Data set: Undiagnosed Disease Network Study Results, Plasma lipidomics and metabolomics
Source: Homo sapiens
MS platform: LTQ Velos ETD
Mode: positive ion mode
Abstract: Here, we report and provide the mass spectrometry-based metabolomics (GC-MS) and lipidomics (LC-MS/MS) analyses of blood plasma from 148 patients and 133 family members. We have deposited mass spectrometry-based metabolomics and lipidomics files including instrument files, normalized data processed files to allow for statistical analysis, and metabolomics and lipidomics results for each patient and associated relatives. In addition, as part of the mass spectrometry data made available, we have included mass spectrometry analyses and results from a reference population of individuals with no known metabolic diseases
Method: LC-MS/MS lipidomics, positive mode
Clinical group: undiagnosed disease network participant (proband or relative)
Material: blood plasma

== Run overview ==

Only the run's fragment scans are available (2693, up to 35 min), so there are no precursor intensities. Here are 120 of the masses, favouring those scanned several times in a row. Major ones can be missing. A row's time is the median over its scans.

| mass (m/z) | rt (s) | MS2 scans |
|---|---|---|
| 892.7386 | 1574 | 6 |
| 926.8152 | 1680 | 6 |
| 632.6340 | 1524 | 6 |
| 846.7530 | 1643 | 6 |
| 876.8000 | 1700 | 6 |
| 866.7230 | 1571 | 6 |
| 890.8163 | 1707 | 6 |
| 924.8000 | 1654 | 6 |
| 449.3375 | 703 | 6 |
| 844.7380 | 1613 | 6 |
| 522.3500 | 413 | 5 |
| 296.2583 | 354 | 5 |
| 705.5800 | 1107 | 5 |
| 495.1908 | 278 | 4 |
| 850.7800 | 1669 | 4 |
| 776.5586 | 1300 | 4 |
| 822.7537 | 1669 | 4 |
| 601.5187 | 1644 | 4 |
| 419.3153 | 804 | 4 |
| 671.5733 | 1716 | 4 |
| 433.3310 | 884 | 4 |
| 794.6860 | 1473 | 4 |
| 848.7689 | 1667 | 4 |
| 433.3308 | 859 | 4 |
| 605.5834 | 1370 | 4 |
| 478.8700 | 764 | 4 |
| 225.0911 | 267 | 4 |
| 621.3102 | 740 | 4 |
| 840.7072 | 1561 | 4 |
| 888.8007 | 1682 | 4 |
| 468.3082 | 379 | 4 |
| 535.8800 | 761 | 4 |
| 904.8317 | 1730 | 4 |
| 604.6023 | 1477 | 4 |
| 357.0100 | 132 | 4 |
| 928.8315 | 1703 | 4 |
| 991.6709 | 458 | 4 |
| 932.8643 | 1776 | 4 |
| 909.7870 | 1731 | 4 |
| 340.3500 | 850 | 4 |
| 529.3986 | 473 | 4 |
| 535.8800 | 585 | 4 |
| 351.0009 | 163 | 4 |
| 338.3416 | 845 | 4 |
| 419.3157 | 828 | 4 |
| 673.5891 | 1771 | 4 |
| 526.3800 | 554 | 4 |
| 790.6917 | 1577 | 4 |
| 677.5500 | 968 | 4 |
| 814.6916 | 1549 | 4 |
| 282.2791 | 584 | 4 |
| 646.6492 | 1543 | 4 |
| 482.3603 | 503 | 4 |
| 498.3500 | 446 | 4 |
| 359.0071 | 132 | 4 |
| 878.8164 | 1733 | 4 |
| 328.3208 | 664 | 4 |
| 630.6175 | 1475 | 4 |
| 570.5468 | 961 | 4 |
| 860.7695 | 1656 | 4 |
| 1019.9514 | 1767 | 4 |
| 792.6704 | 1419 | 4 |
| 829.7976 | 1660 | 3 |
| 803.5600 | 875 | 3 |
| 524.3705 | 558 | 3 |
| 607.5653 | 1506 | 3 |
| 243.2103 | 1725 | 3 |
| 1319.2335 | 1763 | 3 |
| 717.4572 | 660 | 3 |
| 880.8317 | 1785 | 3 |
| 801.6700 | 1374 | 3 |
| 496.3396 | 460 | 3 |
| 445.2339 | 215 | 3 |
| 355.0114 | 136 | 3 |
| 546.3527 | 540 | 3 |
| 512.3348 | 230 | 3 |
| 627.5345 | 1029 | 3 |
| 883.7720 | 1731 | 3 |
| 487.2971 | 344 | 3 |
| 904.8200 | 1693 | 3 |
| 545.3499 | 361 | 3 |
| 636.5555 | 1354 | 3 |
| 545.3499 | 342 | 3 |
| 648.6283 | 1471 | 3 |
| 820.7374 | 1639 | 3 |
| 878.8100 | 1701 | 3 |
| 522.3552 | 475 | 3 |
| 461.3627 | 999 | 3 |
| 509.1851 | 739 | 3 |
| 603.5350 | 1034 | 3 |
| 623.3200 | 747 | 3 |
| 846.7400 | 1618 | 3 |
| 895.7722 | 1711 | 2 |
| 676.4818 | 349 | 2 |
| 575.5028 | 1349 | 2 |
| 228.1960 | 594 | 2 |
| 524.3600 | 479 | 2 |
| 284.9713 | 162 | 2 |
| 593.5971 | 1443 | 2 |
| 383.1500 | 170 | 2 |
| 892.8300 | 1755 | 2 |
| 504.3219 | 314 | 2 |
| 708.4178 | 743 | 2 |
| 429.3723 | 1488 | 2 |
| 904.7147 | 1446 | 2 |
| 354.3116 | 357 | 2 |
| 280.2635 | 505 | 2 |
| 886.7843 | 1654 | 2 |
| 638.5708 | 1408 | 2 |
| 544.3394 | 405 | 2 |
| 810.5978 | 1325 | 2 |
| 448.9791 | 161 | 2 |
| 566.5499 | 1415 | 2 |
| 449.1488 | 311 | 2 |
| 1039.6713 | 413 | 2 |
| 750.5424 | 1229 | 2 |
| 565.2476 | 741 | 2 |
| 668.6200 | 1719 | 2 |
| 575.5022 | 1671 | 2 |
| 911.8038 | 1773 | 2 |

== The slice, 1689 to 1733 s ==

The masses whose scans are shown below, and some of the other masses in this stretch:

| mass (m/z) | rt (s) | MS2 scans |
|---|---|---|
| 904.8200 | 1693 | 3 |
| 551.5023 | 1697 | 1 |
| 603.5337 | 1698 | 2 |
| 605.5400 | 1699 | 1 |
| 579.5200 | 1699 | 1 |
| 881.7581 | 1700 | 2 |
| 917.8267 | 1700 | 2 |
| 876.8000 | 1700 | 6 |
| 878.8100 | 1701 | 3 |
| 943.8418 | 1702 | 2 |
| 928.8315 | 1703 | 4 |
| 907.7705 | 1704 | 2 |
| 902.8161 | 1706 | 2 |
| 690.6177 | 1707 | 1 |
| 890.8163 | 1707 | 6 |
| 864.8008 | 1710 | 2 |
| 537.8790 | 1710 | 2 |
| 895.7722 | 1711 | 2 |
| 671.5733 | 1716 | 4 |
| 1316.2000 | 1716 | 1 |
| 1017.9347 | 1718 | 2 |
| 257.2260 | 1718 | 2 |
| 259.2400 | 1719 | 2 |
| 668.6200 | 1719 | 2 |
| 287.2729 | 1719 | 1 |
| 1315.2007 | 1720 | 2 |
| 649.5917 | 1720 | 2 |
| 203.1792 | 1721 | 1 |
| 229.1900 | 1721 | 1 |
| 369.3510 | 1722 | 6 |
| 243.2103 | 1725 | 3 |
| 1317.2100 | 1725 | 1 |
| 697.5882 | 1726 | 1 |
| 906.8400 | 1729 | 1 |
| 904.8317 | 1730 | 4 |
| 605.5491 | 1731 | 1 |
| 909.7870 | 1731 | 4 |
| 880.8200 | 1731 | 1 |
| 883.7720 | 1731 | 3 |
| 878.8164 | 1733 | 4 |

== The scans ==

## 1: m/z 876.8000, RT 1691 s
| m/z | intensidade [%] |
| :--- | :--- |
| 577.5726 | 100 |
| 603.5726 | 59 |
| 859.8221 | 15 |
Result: Tentative composition C55H106NO6+. This scan alone may not settle the call.

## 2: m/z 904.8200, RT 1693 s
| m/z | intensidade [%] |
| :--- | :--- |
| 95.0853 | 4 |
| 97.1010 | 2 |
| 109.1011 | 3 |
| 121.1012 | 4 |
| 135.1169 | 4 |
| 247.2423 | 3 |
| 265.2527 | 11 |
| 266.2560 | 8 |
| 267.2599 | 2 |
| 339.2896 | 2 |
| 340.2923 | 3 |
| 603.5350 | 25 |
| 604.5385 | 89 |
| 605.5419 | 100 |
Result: Tentative composition C57H108NO6+. The selected precursor is its M+2 isotope peak.

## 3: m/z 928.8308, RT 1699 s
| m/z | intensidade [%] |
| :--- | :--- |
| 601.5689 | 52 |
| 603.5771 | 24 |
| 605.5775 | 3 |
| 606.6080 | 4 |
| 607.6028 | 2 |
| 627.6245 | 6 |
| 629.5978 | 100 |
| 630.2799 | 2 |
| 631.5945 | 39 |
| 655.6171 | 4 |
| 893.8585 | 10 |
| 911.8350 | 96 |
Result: Ion formula C59H110NO6+; adduct and structure open. This scan alone may not settle the call.

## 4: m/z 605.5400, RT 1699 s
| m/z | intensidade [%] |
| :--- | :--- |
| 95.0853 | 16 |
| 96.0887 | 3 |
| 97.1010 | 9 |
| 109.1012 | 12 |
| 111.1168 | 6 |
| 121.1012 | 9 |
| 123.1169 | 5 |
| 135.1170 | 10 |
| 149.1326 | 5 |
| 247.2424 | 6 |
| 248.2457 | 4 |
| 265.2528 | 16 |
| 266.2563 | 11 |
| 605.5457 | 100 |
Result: Small ions: 149.1326 C11H17+, 135.1170 C10H15+, 123.1169 C9H15+, 121.1012 C9H13+, 111.1168 C8H15+, 109.1012 C8H13+, 97.1010 C7H13+, 95.0853 C7H11+. Formula candidates: C41H69N2O+, score 0.14.

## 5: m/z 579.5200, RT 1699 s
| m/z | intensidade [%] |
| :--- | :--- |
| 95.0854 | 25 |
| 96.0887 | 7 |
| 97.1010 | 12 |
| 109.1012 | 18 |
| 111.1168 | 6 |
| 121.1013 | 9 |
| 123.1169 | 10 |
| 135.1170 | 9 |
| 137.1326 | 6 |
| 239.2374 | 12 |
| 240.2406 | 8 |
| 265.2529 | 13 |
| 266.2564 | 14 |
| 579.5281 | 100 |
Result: Small ions: 137.1326 C10H17+, 135.1170 C10H15+, 123.1169 C9H15+, 121.1013 C9H13+, 111.1168 C8H15+, 109.1012 C8H13+, 97.1010 C7H13+, 95.0854 C7H11+.

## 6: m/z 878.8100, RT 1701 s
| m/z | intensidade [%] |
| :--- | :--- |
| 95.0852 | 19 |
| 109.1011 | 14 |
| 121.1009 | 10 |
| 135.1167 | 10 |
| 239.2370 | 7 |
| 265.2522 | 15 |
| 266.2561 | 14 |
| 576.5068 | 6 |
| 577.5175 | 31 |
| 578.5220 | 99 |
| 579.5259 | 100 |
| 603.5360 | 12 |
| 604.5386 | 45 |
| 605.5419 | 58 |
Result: Tentative composition C55H106NO6+. The selected precursor is its M+2 isotope peak.

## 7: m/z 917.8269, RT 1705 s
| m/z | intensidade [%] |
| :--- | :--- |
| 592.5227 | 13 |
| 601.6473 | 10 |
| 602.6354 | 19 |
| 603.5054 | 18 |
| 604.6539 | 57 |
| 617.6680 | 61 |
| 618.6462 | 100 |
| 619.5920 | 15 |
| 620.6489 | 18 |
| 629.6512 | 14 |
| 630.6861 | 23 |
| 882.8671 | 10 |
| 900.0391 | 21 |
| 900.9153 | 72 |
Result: Tentative composition C57H109N2O6+. This ion alone may not settle the call.

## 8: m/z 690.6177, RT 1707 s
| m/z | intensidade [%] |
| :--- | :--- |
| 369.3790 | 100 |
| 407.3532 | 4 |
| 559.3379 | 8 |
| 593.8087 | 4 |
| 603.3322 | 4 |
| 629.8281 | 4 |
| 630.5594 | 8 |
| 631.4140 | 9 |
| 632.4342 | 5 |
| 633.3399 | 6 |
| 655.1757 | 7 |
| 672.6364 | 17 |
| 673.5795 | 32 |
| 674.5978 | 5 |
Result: Tentative composition C47H80NO2+.

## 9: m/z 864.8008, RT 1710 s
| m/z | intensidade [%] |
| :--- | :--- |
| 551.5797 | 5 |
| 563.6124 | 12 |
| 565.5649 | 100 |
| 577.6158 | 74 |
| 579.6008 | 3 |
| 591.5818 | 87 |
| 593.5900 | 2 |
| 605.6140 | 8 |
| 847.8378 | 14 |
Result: Ion formula C54H106NO6+; adduct and structure open. This scan alone may not settle the call.

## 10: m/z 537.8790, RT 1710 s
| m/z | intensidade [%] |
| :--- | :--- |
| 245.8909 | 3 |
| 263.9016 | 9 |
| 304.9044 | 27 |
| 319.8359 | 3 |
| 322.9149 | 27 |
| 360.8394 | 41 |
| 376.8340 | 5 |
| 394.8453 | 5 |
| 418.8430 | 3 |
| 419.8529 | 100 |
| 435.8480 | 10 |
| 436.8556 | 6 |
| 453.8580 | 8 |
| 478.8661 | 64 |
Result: Reads as inorganic or metal-containing ion. Confidence 0.80.

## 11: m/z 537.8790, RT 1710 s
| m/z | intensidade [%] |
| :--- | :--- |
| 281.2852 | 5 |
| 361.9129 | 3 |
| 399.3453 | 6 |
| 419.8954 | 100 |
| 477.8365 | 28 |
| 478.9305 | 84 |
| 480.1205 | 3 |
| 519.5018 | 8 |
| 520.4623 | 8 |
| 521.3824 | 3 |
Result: Reads as inorganic or metal-containing ion. This scan alone may not settle the call. Confidence 0.78.

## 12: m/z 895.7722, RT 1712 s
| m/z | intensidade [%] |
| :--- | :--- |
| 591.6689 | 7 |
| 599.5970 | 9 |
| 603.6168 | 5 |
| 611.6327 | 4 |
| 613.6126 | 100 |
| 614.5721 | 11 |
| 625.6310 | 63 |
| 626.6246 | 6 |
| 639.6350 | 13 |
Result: C56H104NaO6+; most likely C56H104O6 as [M+Na]+. No structure assigned. Confidence 0.92. Class: Glycerolipids. This scan alone may not settle the call.
Peaks: 613.6126: C39H81O4+ | 599.5970: C38H79O4+

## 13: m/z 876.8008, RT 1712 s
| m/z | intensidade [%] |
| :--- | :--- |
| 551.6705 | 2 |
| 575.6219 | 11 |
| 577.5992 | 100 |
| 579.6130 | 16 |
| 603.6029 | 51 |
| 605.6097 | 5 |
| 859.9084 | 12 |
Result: Tentative composition C55H106NO6+. This scan alone may not settle the call.

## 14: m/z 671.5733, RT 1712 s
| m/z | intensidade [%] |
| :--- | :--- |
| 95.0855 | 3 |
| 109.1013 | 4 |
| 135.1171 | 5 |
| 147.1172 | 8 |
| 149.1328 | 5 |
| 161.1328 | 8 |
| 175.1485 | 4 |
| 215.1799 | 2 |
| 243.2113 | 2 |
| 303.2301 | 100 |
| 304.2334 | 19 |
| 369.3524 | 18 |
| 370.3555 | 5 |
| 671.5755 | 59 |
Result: Tentatively the lipid CE 18:2 (C45H76O2, [M+Na]+). Confidence 0.56.
Peaks: 671.5755: C45H76NaO2+ precursor | 369.3524: C27H45+ | 303.2301: C18H32NaO2+ | 175.1485: C13H19+ | 161.1328: C12H17+ | 149.1328: C11H17+ | 147.1172: C11H15+ | 135.1171: C10H15+

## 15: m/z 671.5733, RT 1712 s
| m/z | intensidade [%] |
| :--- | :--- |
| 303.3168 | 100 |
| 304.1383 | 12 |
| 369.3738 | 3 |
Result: Ion formula C45H76NaO2+; adduct and structure open. This scan alone may not settle the call. Much of the strong signal is not assigned to this ion.

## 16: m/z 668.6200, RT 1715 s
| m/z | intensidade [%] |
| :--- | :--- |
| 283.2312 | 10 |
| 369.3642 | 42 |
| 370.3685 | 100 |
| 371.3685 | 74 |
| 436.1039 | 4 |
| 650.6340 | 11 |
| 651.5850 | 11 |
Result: Tentative composition C41H82NO5+. This scan alone may not settle the call.

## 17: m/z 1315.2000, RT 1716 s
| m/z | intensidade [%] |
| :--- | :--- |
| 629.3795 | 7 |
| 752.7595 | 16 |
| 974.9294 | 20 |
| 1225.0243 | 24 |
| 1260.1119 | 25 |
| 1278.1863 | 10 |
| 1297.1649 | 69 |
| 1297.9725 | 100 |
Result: Tentative composition C90H156NO4+. This ion alone may not settle the call.

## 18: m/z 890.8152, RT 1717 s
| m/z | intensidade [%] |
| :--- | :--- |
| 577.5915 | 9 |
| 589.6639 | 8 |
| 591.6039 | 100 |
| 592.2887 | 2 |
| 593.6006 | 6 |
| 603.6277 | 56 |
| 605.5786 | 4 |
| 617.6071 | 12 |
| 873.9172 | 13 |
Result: Comes out with scan 12, and the two masses fit one molecule, C56H104O6, as [M+Na]+ there and [M+NH4]+ here. So this ion is probably C56H108NO6+.

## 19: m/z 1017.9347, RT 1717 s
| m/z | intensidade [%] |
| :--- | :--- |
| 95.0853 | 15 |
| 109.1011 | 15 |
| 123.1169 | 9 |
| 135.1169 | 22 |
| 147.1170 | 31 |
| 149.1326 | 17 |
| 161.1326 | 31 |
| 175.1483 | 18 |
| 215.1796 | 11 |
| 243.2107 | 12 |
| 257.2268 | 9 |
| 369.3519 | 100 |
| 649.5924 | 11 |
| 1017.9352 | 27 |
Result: Small ions: 161.1326 C12H17+, 149.1326 C11H17+, 147.1170 C11H15+, 135.1169 C10H15+, 123.1169 C9H15+, 109.1011 C8H13+, 95.0853 C7H11+.

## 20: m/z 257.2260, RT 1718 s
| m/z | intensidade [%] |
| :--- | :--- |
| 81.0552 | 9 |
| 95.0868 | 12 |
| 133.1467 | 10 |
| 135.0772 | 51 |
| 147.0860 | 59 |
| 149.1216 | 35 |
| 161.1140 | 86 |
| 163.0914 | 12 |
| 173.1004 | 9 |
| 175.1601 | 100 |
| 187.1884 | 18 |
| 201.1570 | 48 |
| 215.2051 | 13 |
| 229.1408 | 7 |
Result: Ion formula C19H29+; adduct and structure open. This scan alone may not settle the call. Much of the strong signal is not assigned to this ion.

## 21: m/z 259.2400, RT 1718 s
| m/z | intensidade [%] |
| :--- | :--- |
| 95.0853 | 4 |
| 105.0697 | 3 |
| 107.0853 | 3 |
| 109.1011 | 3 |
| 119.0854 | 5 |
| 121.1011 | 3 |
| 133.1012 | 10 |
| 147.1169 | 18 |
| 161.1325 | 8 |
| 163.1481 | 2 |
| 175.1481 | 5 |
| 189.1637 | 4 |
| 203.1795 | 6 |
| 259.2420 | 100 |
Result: Small ions: 121.1011 C9H13+, 119.0854 C9H11+, 109.1011 C8H13+, 107.0853 C8H11+, 105.0697 C8H9+, 95.0853 C7H11+.

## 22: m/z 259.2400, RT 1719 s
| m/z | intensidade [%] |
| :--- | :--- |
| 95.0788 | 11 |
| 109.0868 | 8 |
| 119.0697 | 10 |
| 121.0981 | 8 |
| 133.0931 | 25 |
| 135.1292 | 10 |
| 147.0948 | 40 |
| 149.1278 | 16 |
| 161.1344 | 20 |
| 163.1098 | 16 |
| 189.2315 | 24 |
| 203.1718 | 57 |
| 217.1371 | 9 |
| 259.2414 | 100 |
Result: Not annotated.

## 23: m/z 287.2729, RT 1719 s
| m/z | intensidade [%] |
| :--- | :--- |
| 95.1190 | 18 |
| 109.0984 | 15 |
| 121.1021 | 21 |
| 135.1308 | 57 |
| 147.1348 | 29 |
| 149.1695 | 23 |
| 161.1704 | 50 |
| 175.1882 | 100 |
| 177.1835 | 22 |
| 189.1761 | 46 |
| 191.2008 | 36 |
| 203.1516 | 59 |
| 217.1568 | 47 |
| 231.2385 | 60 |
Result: Ion formula C21H35+; adduct and structure open. This scan alone may not settle the call. Much of the strong signal is not assigned to this ion.

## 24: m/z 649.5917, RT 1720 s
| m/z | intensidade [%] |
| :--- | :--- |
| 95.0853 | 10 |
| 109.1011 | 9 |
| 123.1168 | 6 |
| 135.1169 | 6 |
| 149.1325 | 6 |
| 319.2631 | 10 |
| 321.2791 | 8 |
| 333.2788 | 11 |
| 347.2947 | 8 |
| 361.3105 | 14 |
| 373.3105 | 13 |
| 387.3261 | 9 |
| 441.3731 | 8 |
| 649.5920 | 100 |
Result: Elutes with scan 14, and the two masses fit one molecule, C45H76O2, as [M+Na]+ there and [M+H]+ here. That would make the ion C45H77O2+.
Peaks: 649.5920: C45H77O2+ precursor | 441.3731: C30H49O2+ | 387.3261: C26H43O2+ | 373.3105: C25H41O2+ | 361.3105: C24H41O2+ | 347.2947: C23H39O2+ | 333.2788: C22H37O2+ | 321.2791: C21H37O2+ | 319.2631: C21H35O2+ | 149.1325: C11H17+ | 135.1169: C10H15+ | 123.1168: C9H15+ | 109.1011: C8H13+ | 95.0853: C7H11+

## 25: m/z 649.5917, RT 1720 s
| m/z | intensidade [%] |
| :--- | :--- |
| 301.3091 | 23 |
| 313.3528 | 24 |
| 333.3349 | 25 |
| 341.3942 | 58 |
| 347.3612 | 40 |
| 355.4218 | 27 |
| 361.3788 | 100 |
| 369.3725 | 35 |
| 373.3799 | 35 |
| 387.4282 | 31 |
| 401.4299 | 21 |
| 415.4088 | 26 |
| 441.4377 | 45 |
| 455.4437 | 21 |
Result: Comes out with scan 14, and together they fit one molecule, C45H76O2, as [M+Na]+ there and [M+H]+ here. The ion is then C45H77O2+.

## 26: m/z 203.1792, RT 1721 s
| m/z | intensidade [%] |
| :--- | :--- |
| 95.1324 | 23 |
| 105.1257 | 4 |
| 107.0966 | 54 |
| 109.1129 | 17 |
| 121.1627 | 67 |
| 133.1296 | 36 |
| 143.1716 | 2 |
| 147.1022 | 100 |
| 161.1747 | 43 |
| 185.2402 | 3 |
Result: Tentative composition C15H23+. This scan alone may not settle the call. Much of the strong signal is not assigned to this ion.

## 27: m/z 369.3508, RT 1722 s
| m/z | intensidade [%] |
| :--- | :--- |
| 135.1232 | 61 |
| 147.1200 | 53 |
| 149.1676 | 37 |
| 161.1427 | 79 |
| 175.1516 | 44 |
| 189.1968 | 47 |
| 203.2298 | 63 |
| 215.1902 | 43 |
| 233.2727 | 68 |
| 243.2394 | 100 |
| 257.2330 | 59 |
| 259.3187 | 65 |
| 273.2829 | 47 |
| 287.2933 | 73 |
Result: Ion formula C27H45+; adduct and structure open. This scan alone may not settle the call. Much of the strong signal is not assigned to this ion.

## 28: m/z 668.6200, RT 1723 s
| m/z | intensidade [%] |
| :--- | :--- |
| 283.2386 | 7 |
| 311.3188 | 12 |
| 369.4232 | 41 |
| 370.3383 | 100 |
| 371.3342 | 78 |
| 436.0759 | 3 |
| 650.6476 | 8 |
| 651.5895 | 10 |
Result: Tentative composition C41H82NO5+. This scan alone may not settle the call. Much of the strong signal is not assigned to this ion.

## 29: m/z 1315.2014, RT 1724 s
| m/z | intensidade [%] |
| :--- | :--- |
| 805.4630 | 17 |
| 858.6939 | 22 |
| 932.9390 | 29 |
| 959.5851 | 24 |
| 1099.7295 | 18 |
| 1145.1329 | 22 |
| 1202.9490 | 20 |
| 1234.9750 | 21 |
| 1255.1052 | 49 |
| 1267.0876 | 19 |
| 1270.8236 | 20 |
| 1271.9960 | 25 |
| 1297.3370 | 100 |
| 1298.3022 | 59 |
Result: Tentative composition C90H156NO4+. This ion alone may not settle the call. Much of the strong signal is not assigned to this ion.

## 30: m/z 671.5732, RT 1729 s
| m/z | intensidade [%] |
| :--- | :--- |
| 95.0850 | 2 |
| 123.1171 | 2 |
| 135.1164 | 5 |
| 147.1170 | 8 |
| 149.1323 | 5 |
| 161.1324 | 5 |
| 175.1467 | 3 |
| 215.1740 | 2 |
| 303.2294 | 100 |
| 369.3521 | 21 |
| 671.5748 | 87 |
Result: Tentatively the lipid CE 18:2 (C45H76O2, [M+Na]+). Confidence 0.58.
Peaks: 671.5748: C45H76NaO2+ precursor | 369.3521: C27H45+ | 303.2294: C18H32NaO2+ | 161.1324: C12H17+ | 149.1323: C11H17+ | 147.1170: C11H15+ | 135.1164: C10H15+

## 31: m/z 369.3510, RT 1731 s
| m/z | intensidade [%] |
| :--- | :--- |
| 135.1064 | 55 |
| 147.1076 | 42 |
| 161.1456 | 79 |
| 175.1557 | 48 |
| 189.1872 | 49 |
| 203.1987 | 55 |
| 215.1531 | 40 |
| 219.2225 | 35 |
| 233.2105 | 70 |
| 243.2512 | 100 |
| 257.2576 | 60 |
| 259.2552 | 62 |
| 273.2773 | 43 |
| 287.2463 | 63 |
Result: Ion formula C27H45+; adduct and structure open. This scan alone may not settle the call. Much of the strong signal is not assigned to this ion.

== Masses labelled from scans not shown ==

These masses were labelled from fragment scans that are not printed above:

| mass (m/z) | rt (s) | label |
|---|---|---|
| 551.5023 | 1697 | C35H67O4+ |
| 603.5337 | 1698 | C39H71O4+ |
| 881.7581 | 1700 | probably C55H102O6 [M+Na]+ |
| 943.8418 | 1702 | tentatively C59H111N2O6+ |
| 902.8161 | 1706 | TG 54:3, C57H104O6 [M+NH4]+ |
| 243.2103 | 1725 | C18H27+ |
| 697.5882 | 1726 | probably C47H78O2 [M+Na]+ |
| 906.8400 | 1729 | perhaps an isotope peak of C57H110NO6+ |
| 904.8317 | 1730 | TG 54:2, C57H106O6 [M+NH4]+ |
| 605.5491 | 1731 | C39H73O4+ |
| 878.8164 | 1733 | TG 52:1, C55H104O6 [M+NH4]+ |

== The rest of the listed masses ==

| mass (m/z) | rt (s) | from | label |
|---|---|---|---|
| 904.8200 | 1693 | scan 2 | perhaps an isotope peak of C57H108NO6+ |
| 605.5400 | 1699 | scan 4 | unknown |
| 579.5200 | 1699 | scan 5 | unknown |
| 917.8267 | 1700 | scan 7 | tentatively C57H109N2O6+ |
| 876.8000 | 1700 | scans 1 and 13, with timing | probably [M+NH4]+ of the molecule that gives 881.7581 (C55H102O6) |
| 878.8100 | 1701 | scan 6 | perhaps an isotope peak of C55H106NO6+ |
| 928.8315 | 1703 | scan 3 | probably C59H110NO6+ |
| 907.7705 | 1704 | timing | probably [M+Na]+ of the molecule that gives 902.8161 (TG 54:3) |
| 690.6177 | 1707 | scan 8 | tentatively C47H80NO2+ |
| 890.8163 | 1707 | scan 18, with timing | probably [M+NH4]+ of the molecule that gives 895.7722 (C56H104O6) |
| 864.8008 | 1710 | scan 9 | probably C54H106NO6+ |
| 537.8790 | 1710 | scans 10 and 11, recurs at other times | probably an inorganic or metal-containing ion (perhaps background, or a peak's tail) |
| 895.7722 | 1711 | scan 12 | probably C56H104O6 [M+Na]+ |
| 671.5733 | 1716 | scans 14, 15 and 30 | tentatively CE 18:2, C45H76O2 [M+Na]+ |
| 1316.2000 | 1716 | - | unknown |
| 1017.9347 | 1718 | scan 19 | unknown |
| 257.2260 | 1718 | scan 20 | probably C19H29+ (the spectrum may be mixed) |
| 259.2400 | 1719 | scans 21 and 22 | unknown |
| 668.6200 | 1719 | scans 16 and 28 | tentatively C41H82NO5+ |
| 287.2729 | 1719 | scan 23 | probably C21H35+ (the spectrum may be mixed) |
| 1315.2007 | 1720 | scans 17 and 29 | tentatively C90H156NO4+ |
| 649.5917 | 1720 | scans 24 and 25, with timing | probably [M+H]+ of the molecule that gives 671.5733 (tentatively CE 18:2) |
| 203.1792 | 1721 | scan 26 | tentatively C15H23+ (the spectrum may be mixed) |
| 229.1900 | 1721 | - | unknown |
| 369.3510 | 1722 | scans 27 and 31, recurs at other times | probably C27H45+ (the spectrum may be mixed) (perhaps background, or a peak's tail) |
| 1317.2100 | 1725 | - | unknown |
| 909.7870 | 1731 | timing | probably [M+Na]+ of the molecule that gives 904.8317 (TG 54:2) |
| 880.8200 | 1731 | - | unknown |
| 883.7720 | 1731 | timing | probably [M+Na]+ of the molecule that gives 878.8164 (TG 52:1) |

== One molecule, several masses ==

- At 1700 s, 2 masses probably come from one molecule, C55H102O6: 881.7581 [M+Na]+ and 876.8000 [M+NH4]+.
- At 1706 s, 2 masses probably come from one molecule, TG 54:3 (C57H104O6): 902.8161 [M+NH4]+ and 907.7705 [M+Na]+.
- At 1711 s, 2 masses probably come from one molecule, C56H104O6: 895.7722 [M+Na]+ and 890.8163 [M+NH4]+.
- At 1716 s, 2 masses probably come from one molecule, tentatively CE 18:2 (C45H76O2): 671.5733 [M+Na]+ and 649.5917 [M+H]+.
- At 1730 s, 2 masses probably come from one molecule, TG 54:2 (C57H106O6): 904.8317 [M+NH4]+ and 909.7870 [M+Na]+.
- At 1733 s, 2 masses probably come from one molecule, TG 52:1 (C55H104O6): 878.8164 [M+NH4]+ and 883.7720 [M+Na]+.